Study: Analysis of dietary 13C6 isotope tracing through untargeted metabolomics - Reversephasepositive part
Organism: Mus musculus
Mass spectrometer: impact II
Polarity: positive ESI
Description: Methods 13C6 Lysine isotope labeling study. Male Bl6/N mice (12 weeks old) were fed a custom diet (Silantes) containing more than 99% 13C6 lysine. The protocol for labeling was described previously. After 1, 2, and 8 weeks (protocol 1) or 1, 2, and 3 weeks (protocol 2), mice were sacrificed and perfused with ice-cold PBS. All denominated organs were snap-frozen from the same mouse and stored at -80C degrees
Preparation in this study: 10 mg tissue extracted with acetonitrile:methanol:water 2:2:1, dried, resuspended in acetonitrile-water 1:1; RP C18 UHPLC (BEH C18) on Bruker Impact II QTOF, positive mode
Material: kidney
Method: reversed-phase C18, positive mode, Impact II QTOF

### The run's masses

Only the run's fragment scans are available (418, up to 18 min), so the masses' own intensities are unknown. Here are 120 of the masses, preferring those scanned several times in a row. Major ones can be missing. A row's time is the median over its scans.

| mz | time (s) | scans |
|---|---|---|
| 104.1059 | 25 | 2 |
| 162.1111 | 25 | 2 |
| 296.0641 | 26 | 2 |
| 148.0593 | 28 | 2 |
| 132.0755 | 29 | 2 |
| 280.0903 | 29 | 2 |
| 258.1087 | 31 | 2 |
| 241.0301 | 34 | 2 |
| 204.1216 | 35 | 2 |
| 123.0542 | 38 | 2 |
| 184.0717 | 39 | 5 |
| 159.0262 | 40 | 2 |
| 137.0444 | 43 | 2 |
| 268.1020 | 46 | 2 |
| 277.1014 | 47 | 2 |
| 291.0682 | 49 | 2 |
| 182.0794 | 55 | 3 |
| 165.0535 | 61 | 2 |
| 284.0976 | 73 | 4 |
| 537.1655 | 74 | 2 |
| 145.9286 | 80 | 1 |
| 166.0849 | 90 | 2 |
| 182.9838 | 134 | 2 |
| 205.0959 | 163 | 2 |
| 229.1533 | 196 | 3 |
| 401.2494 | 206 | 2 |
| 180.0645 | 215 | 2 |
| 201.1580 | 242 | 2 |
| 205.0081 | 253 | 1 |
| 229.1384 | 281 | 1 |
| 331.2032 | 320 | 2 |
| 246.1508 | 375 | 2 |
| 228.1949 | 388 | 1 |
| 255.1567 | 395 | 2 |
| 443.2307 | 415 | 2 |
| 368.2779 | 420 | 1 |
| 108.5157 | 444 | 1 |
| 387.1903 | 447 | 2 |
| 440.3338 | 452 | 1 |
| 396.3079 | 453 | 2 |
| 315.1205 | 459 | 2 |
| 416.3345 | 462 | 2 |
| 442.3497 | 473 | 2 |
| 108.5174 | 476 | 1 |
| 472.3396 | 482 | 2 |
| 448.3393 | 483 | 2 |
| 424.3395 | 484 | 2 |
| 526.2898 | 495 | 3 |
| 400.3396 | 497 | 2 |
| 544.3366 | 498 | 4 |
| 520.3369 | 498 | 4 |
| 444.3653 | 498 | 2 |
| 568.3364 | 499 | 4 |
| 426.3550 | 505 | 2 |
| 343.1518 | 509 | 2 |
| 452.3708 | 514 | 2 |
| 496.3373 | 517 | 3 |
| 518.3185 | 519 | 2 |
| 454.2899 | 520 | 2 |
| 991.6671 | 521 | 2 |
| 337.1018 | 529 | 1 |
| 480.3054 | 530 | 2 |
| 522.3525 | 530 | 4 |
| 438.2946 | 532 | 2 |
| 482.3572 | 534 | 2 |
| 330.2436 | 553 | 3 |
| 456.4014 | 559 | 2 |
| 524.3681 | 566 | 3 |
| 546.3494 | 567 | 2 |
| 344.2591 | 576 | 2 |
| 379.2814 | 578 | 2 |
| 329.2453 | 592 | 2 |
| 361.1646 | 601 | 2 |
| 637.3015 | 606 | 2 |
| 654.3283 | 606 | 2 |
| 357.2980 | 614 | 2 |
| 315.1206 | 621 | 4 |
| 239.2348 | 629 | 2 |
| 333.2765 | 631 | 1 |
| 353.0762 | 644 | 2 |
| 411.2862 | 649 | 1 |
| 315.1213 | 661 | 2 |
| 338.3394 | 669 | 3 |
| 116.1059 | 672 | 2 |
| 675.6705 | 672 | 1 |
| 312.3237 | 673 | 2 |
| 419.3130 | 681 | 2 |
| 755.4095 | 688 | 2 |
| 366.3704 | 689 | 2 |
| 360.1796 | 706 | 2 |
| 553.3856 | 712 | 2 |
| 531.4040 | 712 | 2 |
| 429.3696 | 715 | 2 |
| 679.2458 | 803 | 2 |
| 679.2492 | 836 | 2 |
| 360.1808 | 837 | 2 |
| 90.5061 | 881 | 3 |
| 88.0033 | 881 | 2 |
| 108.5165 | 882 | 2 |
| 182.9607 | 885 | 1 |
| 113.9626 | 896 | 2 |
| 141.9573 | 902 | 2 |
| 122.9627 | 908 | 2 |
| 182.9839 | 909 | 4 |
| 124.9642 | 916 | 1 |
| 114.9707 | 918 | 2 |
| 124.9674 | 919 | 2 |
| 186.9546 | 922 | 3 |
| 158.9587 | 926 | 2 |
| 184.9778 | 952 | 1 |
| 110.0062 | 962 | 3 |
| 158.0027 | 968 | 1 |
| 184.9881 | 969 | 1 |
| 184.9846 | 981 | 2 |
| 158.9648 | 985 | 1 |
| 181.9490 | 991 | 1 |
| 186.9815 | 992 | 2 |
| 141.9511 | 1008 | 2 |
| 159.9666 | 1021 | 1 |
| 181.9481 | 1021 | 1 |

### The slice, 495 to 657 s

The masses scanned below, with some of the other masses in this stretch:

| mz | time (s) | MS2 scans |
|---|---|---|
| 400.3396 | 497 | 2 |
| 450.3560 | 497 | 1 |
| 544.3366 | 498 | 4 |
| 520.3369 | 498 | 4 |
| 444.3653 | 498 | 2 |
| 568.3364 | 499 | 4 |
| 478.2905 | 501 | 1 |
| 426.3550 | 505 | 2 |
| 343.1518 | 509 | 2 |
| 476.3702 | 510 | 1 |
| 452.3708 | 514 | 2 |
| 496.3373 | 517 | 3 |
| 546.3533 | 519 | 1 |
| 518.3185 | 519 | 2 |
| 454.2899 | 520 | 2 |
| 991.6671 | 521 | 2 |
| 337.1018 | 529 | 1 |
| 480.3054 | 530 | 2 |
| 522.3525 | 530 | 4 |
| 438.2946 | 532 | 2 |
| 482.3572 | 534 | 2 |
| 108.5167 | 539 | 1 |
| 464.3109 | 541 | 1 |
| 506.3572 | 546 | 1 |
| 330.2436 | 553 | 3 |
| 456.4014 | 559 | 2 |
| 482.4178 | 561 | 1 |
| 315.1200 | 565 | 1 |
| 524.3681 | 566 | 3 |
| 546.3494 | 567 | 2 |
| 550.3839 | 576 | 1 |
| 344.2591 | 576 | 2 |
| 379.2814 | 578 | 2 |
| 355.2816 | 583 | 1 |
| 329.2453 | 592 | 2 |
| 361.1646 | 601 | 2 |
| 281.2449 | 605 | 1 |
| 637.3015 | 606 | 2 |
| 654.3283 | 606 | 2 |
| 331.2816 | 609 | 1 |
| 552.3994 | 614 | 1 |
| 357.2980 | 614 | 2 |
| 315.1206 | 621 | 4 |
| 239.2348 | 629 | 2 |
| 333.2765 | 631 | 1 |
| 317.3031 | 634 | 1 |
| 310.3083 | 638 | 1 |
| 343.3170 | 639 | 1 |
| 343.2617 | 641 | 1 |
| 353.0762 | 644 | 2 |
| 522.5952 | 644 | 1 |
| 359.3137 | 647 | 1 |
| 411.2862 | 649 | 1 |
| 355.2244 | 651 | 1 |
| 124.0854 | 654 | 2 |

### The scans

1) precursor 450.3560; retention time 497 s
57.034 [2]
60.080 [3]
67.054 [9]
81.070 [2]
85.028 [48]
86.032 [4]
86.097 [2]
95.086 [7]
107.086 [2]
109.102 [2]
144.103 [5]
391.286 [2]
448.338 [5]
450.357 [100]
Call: Peaks explained: 95.086 C7H11+, 85.028 C4H5O2+, 67.054 C5H7+. acylcarnitine; CAR 20:3; C27H47NO4; [M+H]+.

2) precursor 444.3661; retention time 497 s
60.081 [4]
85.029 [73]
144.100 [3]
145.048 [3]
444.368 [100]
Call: Peaks explained: 85.029 C4H5O2+, 60.081 C3H10N+. Fragments are those of a acylcarnitine. Mass fits CAR 18:0;O, C25H49NO5, as [M+H]+.

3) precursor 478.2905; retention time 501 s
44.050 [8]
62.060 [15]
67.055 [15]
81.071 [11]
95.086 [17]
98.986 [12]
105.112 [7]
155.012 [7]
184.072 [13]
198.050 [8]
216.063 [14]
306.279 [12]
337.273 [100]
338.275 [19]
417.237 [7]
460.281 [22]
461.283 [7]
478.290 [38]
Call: Assigned ions: 460.281 C23H43NO6P+, 337.273 C21H37O3+, 95.086 C7H11+, 67.055 C5H7+. Composition C23H45NO7P+; not identified further. Estimated probability 0.99. Likely class: Glycerophospholipids.

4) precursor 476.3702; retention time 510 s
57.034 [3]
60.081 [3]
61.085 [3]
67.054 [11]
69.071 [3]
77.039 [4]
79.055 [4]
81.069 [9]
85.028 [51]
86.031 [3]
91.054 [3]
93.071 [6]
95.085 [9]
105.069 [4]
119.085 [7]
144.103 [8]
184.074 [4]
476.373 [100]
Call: Fragment formulas: 95.085 C7H11+, 85.028 C4H5O2+, 67.054 C5H7+. Composition C29H50NO4+; not identified further. Estimated probability 1.00. Likely class: Fatty Acyls.

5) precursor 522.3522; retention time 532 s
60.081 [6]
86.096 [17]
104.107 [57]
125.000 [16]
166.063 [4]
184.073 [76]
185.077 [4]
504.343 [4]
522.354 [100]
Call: Fragments are those of a lysophosphatidylcholine. Mass fits LPC 18:1, C26H52NO7P, as [M+H]+.

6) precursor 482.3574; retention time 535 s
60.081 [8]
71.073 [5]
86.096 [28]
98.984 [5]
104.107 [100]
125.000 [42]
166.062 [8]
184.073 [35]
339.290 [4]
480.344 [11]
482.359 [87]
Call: Diagnostic: 184.073 phosphocholine head group, 104.107 choline. Lipid LPC O-16:0 (C24H52NO6P, [M+H]+), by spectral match. Compound class: ether lysophosphatidylcholine.

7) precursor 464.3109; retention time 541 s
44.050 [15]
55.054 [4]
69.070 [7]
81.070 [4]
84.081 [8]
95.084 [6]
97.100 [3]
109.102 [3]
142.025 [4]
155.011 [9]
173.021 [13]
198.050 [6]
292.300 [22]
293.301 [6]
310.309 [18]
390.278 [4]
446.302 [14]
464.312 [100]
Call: Neutral losses: H2O to 446.302. Fragments: 292.300 C20H38N+, 44.050 C2H6N+. Likely the lipid LPE O-18:2 (C23H46NO6P, [M+H]+). Estimated probability 0.76.

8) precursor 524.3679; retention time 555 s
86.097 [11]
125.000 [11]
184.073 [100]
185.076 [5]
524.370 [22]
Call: Peaks explained: 184.073 C5H15NO4P+, 125.000 C2H6O4P+, 86.097 C5H12N+. Level 3: LPC 18:0 | C26H54NO7P | [M+H]+.

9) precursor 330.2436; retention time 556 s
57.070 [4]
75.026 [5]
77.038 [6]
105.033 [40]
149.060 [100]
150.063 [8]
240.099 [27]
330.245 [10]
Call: Fragment formulas: 105.033 C7H5O+, 77.038 C6H5+. Ion formula probably C18H36NO2S+.

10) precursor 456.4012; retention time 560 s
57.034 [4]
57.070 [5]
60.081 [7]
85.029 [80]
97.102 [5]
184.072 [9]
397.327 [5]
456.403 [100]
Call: Fragment formulas: 85.029 C4H5O2+, 60.081 C3H10N+. Composition C27H54NO4+; not identified further. Estimated probability 1.00. Likely class: Fatty Acyls.

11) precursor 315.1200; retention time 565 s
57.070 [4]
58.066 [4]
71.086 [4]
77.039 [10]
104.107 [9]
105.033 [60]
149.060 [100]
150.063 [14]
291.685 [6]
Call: Fragments: 149.060 C9H9O2+, 105.033 C7H5O+. Likely Diethylene glycol dibenzoate, O=C(OCCOCCOC(=O)c1ccccc1)c1ccccc1 or a close isomer (C18H18O5, [M+H]+). Estimated probability 0.86.
Candidates for C18H18O5 [M+H]+, with the chance of each: Diethylene glycol dibenzoate, O=C(OCCOCCOC(=O)c1ccccc1)c1ccccc1 48% | none of these 52%

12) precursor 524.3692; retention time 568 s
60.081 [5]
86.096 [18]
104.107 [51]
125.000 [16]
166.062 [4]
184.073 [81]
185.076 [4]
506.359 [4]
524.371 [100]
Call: Assigned product ions: 184.073 C5H15NO4P+, 166.062 C5H13NO3P+, 125.000 C2H6O4P+, 104.107 C5H14NO+, 86.096 C5H12N+, 60.081 C3H10N+. lysophosphatidylcholine; LPC 18:0; C26H54NO7P; [M+H]+.

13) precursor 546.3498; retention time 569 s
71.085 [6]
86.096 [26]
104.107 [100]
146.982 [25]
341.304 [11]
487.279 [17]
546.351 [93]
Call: This mass peaks at the same time as that of scan 8, and the two masses fit one molecule, C26H54NO7P, as [M+H]+ there and [M+Na]+ here. The ion is then C26H54NNaO7P+.

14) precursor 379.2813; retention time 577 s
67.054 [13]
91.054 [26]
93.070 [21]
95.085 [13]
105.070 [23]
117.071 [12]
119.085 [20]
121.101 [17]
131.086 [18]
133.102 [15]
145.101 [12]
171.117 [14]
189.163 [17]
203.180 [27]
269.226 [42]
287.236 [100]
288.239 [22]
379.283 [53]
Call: Assigned ions: 287.236 C20H31O+, 269.226 C20H29+. C23H39O4+; most likely C23H38O4 as [M+H]+. No structure assigned. Estimated probability 0.98. Likely class: Glycerolipids.

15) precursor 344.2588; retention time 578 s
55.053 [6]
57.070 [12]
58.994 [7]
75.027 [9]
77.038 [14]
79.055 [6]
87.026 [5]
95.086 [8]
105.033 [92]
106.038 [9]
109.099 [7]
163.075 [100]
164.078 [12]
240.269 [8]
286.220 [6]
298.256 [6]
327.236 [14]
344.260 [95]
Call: Peaks explained: 105.033 C7H5O+, 77.038 C6H5+. Ion formula probably C19H38NO2S+. Estimated probability 0.85. Likely class: Carboxylic acids and derivatives.

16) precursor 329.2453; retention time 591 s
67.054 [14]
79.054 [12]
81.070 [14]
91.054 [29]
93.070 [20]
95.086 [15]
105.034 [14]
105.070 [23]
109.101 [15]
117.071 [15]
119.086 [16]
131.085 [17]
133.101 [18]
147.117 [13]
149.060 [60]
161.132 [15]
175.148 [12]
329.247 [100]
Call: Assigned product ions: 149.060 C9H9O2+, 105.070 C8H9+, 93.070 C7H9+, 91.054 C7H7+. Composition C22H33O2+; not identified further. Estimated probability 1.00.

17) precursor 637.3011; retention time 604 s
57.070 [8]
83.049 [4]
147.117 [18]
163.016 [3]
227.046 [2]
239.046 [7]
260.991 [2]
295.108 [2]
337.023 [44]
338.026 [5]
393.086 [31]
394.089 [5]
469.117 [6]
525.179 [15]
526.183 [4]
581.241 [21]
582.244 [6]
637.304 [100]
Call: Neutral losses: C4H8 to 581.241. Fragment formulas: 581.241 C29H43O8P2+, 393.086 C15H23O8P2+, 337.023 C11H15O8P2+. Ion formula probably C33H51O8P2+. Estimated probability 0.58.
Candidates for C33H50O8P2 [M+H]+, with the chance of each: CC(C)(C)c1ccc(OP2(=O)OCC3(CO2)COP(=O)(Oc2ccc(C(C)(C)C)cc2C(C)(C)C)OC3)c(C(C)(C)C)c1 47% | none of these 53%

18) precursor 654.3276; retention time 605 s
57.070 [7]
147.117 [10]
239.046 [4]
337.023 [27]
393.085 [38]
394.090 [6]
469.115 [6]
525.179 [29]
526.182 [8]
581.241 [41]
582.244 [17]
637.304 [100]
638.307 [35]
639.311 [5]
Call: Neutral losses: NH3 to 637.304. Tentatively CC(C)(C)c1ccc(OP2(=O)OCC3(CO2)COP(=O)(Oc2ccc(C(C)(C)C)cc2C(C)(C)C)OC3)c(C(C)(C)C)c1 (C33H50O8P2, [M+NH4]+). This scan alone may not settle the call. Estimated probability 0.60.
Candidates for C33H50O8P2 [M+NH4]+, with the chance of each: CC(C)(C)c1ccc(OP2(=O)OCC3(CO2)COP(=O)(Oc2ccc(C(C)(C)C)cc2C(C)(C)C)OC3)c(C(C)(C)C)c1 60% | none of these 40%

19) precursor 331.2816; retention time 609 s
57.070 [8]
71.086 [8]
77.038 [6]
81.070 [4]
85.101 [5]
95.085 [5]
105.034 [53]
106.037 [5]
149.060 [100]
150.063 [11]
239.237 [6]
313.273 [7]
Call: Peaks explained: 313.273 C19H37O3+, 71.086 C5H11+, 57.070 C4H9+. Composition C19H39O4+; not identified further.

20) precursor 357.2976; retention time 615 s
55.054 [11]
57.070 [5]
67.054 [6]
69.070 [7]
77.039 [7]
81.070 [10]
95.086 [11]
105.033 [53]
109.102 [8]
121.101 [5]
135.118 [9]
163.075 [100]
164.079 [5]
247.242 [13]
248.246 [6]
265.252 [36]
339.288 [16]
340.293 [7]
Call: Assigned ions: 265.252 C18H33O+, 247.242 C18H31+, 105.033 C7H5O+. Composition C21H41O4+; not identified further. Estimated probability 1.00. Likely class: Glycerolipids.

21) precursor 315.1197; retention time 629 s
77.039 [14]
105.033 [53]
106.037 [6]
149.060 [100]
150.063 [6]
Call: Assigned product ions: 149.060 C9H9O2+, 105.033 C7H5O+, 77.039 C6H5+. Likely Diethylene glycol dibenzoate, O=C(OCCOCCOC(=O)c1ccccc1)c1ccccc1 or a close isomer (C18H18O5, [M+H]+). Estimated probability 0.87.
Candidates for C18H18O5 [M+H]+, with the chance of each: Diethylene glycol dibenzoate, O=C(OCCOCCOC(=O)c1ccccc1)c1ccccc1 49% | none of these 51%

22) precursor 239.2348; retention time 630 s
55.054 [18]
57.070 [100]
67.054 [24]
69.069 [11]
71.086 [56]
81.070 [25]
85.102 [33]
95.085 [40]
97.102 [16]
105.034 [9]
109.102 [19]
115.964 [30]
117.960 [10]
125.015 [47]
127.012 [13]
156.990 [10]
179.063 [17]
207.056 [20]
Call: Assigned ions: 95.085 C7H11+, 85.102 C6H13+, 81.070 C6H9+, 71.086 C5H11+, 67.054 C5H7+, 57.070 C4H9+. Composition C16H31O+; not identified further. Estimated probability 0.99. Likely class: Fatty Acyls.
Candidates for C16H32O2 [M+H-H2O]+, with the chance of each: Palmitic acid, CCCCCCCCCCCCCCCC(=O)O 12% | 1-hydroxyhexadecan-4-one, CCCCCCCCCCCCC(=O)CCCO 4% | CCCCCCCCCCCC(=O)CCC(C)O (in silico) 4% | 1-hydroxyhexadecan-5-one, CCCCCCCCCCCC(=O)CCCCO 3% | none of these 77%

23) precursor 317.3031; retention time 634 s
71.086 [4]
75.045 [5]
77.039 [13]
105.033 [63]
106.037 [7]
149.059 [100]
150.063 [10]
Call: Ion formula probably C19H41O3+. This scan alone may not settle the call.

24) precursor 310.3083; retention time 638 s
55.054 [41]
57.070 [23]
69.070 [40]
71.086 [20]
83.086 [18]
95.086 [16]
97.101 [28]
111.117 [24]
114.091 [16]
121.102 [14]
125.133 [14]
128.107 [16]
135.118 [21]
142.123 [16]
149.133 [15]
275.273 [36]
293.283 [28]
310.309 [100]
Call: Neutral losses: NH3 to 293.283, H2O + NH3 to 275.273. Fragment formulas: 293.283 C20H37O+, 275.273 C20H35+, 111.117 C8H15+, 97.101 C7H13+, 69.070 C5H9+, 55.054 C4H7+. Tentatively the lipid FA 20:1 amide (C20H39NO, [M+H]+). Estimated probability 0.55.

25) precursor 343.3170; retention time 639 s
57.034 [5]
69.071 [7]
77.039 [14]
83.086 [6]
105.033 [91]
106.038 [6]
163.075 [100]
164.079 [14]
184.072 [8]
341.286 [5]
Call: Peaks explained: 77.039 C6H5+, 69.071 C5H9+. Composition C21H43O3+; not identified further.

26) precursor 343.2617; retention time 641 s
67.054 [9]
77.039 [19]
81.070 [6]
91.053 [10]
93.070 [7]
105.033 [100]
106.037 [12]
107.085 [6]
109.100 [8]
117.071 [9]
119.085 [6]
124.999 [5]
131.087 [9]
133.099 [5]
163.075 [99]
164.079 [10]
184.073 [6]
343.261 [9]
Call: Candidate ion formulas, none certain: C23H35O2+ 0.74. Under C23H35O2+: fragments: 163.075 C10H11O2+, 105.033 C7H5O+. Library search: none.

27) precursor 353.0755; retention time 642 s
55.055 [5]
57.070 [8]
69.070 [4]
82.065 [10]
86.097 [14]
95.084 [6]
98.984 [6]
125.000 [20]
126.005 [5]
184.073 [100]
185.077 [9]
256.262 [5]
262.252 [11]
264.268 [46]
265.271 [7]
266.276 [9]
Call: By mass alone: 86.097 C5H12N+, 82.065 C5H8N+, 57.070 C4H9+, 55.055 C4H7+. No formula scored well. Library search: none.

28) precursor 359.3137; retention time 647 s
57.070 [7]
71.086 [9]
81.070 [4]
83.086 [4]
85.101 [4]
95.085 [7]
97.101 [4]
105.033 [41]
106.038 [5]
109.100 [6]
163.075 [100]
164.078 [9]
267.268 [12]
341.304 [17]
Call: Neutral losses: H2O to 341.304. Assigned product ions: 341.304 C21H41O3+, 267.268 C18H35O+, 71.086 C5H11+. Composition C21H43O4+; not identified further.

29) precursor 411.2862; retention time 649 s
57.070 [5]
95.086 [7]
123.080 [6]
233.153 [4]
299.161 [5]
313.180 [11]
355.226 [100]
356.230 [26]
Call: Neutral losses: C4H8 to 355.226. Assigned ions: 355.226 C23H31O3+, 313.180 C20H25O3+, 95.086 C7H11+. Ion formula probably C27H39O3+. Estimated probability 0.70.

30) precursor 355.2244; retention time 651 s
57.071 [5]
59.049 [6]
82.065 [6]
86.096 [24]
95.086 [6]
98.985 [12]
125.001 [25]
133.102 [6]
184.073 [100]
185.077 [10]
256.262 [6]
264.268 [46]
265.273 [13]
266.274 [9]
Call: By mass alone: 133.102 C10H13+, 95.086 C7H11+, 86.096 C5H12N+, 82.065 C5H8N+, 59.049 C3H7O+. No formula scored well. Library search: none.

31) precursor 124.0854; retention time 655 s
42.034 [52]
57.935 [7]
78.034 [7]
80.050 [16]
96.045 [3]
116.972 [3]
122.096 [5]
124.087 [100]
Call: C6H10N3+; most likely C6H9N3 as [M+H]+. No structure assigned. This scan alone may not settle the call. Estimated probability 0.79.
Candidates for C6H9N3 [M+H]+, with the chance of each: 2,4,6-trimethyl-1,3,5-triazine, Cc1nc(C)nc(C)n1 15% | none of these 85%

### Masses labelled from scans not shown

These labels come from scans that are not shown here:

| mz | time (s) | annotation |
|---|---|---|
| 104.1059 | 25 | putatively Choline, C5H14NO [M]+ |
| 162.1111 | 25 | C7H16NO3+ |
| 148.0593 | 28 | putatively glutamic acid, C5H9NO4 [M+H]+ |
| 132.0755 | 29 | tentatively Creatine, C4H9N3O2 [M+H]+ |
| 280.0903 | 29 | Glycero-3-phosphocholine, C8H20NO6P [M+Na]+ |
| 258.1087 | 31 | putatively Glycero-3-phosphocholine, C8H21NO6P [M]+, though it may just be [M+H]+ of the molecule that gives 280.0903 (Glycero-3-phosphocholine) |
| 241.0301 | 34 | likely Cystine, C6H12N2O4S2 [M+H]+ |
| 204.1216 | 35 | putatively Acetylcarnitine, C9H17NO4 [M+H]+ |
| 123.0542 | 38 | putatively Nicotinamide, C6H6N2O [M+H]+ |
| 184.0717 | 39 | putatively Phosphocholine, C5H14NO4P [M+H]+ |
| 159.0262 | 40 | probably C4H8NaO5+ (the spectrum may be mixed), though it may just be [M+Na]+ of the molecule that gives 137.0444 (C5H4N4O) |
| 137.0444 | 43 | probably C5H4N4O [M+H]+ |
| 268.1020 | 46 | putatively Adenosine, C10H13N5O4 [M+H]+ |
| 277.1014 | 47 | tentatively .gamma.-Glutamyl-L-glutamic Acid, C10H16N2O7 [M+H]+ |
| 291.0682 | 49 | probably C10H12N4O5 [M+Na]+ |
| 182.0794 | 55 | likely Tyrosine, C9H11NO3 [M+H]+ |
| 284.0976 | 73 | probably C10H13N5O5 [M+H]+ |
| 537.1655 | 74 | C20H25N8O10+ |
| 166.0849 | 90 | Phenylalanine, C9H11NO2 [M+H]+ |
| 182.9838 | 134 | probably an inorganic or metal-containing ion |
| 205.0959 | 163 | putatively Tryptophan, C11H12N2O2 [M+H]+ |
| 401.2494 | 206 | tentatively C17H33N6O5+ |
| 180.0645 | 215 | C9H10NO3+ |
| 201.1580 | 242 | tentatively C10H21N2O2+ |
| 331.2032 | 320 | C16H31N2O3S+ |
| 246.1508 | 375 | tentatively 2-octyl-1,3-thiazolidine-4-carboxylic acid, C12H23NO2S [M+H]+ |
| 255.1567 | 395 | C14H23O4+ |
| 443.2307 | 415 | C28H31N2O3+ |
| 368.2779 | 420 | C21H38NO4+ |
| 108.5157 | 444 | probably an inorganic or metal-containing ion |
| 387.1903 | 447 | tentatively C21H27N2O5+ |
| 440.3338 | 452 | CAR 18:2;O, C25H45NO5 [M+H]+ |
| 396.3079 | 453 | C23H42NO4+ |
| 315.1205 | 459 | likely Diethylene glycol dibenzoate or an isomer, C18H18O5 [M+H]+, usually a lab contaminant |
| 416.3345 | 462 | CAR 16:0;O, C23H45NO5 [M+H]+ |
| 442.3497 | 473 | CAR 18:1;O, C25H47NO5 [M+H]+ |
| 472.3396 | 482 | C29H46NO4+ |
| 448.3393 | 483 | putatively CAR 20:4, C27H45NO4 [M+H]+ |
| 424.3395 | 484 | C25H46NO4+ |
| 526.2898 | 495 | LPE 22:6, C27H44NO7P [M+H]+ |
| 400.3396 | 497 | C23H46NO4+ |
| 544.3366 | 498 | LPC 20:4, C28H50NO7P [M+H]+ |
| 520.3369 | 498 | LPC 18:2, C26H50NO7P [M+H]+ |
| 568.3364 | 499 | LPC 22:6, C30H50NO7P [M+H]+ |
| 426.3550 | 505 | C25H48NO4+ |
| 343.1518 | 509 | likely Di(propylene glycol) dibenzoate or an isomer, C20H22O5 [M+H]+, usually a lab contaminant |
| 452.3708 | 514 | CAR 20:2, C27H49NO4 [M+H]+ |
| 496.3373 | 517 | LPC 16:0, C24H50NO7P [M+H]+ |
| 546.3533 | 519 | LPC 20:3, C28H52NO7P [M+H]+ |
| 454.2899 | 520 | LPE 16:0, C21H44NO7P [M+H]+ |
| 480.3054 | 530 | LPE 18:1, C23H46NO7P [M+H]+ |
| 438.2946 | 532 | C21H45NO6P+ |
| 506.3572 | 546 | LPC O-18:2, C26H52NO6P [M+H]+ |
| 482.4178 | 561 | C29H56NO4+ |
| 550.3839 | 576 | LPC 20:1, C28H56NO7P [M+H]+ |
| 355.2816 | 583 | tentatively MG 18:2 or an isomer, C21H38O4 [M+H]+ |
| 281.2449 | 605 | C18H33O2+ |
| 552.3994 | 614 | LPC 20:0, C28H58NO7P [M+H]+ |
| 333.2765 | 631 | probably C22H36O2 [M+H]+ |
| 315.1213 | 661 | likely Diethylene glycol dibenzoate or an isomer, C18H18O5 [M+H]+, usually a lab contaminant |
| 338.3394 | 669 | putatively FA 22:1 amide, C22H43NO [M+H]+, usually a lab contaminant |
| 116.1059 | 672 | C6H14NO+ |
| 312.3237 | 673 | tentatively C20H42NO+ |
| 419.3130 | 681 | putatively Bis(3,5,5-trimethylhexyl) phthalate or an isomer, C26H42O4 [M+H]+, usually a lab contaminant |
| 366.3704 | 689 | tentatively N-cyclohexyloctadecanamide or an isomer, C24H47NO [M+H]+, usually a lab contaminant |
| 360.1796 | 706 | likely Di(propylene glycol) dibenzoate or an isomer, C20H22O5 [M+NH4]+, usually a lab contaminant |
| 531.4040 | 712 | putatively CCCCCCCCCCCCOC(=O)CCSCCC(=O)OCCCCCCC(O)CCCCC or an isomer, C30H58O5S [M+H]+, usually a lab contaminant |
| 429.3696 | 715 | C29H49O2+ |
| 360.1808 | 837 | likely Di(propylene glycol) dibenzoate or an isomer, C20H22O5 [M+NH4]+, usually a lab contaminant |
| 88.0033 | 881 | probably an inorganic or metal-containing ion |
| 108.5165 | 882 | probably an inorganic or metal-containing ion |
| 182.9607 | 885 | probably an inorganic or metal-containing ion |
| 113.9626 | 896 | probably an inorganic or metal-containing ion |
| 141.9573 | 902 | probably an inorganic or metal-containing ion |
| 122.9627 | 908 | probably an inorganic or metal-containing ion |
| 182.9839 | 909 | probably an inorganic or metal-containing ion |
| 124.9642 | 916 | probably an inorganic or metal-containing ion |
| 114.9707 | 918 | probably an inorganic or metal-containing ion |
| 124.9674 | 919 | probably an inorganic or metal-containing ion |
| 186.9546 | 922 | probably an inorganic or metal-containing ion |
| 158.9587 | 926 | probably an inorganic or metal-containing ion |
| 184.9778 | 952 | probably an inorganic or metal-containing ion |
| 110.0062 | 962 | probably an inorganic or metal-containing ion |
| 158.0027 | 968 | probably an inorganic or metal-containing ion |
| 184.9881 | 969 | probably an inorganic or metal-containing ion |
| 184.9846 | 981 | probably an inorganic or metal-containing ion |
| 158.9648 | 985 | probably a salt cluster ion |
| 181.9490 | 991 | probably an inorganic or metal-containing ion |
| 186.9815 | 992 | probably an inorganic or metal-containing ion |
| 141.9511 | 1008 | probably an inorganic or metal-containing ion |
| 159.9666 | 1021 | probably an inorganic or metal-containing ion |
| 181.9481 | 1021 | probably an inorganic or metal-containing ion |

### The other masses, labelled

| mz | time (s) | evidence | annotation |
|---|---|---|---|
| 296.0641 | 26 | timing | probably [M+K]+ of the molecule that gives 280.0903 (Glycero-3-phosphocholine) |
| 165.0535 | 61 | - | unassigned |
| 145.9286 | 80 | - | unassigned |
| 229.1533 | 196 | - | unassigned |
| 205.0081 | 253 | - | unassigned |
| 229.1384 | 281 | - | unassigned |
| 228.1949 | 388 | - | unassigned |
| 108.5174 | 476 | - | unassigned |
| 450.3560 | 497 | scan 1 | CAR 20:3, C27H47NO4 [M+H]+ |
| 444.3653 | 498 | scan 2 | CAR 18:0;O, C25H49NO5 [M+H]+ |
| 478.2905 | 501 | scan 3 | C23H45NO7P+ |
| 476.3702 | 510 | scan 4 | C29H50NO4+ |
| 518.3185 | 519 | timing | probably [M+Na]+ of the molecule that gives 496.3373 (LPC 16:0) |
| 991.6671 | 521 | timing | probably [2M+H]+ of the molecule that gives 496.3373 (LPC 16:0) |
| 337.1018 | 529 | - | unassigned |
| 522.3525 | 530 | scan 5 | LPC 18:1, C26H52NO7P [M+H]+ |
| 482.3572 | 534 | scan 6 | putatively LPC O-16:0, C24H52NO6P [M+H]+ |
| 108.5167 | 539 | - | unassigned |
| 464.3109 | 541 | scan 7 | likely LPE O-18:2, C23H46NO6P [M+H]+ |
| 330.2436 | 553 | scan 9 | tentatively C18H36NO2S+ |
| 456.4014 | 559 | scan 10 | C27H54NO4+ |
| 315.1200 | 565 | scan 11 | likely Diethylene glycol dibenzoate or an isomer, C18H18O5 [M+H]+, usually a lab contaminant |
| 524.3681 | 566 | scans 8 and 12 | LPC 18:0, C26H54NO7P [M+H]+ |
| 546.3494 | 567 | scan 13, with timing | probably [M+Na]+ of the molecule that gives 524.3681 (LPC 18:0) |
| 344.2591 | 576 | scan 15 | tentatively C19H38NO2S+ |
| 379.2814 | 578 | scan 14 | probably C23H38O4 [M+H]+ |
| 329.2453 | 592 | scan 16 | C22H33O2+ |
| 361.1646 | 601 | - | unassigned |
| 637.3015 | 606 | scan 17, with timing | probably [M+H]+ of the molecule that gives 654.3283 (C33H50O8P2), usually a lab contaminant |
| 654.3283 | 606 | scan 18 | tentatively CC(C)(C)c1ccc(OP2(=O)OCC3(CO2)COP(=O)(Oc2ccc(C(C)(C)C)cc2C(C)(C)C)OC3)c(C(C)(C)C)c1, C33H50O8P2 [M+NH4]+, usually a lab contaminant |
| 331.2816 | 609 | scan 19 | probably C19H39O4+ |
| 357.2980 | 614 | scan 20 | C21H41O4+ |
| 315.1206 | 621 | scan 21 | likely Diethylene glycol dibenzoate or an isomer, C18H18O5 [M+H]+, usually a lab contaminant |
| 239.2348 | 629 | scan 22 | C16H31O+ |
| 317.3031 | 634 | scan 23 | tentatively C19H41O3+ |
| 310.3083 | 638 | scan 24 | tentatively FA 20:1 amide, C20H39NO [M+H]+ |
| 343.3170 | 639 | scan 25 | probably C21H43O3+ |
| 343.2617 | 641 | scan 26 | unassigned |
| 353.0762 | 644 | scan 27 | unassigned |
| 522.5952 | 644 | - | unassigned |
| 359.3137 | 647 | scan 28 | probably C21H43O4+ |
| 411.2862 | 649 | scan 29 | tentatively C27H39O3+ |
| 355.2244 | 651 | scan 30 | unassigned |
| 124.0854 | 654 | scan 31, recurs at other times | probably C6H9N3 [M+H]+ (perhaps background, or a peak's tail) |
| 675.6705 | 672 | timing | probably [2M+H]+ of the molecule that gives 338.3394 (putatively FA 22:1 amide), usually a lab contaminant |
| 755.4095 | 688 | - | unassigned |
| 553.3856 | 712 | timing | probably [M+Na]+ of the molecule that gives 531.4040 (putatively CCCCCCCCCCCCOC(=O)CCSCCC(=O)OCCCCCCC(O)CCCCC or an isomer), usually a lab contaminant |
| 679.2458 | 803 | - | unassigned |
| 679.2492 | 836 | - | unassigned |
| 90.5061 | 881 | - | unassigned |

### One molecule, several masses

- At 29 s, 2 masses probably come from one molecule, Glycero-3-phosphocholine (C8H20NO6P): 280.0903 [M+Na]+ and 296.0641 [M+K]+.
- At 517 s, 3 masses probably come from one molecule, LPC 16:0 (C24H50NO7P): 496.3373 [M+H]+, 518.3185 [M+Na]+ and 991.6671 [2M+H]+.
- At 566 s, 2 masses probably come from one molecule, LPC 18:0 (C26H54NO7P): 524.3681 [M+H]+ and 546.3494 [M+Na]+.
- At 606 s, 2 masses probably come from one molecule, tentatively CC(C)(C)c1ccc(OP2(=O)OCC3(CO2)COP(=O)(Oc2ccc(C(C)(C)C)cc2C(C)(C)C)OC3)c(C(C)(C)C)c1 (C33H50O8P2), usually a lab contaminant: 654.3283 [M+NH4]+ and 637.3015 [M+H]+.
- At 669 s, 2 masses probably come from one molecule, putatively FA 22:1 amide (C22H43NO), usually a lab contaminant: 338.3394 [M+H]+ and 675.6705 [2M+H]+.
- At 712 s, 2 masses probably come from one molecule, putatively CCCCCCCCCCCCOC(=O)CCSCCC(=O)OCCCCCCC(O)CCCCC or an isomer (C30H58O5S), usually a lab contaminant: 531.4040 [M+H]+ and 553.3856 [M+Na]+.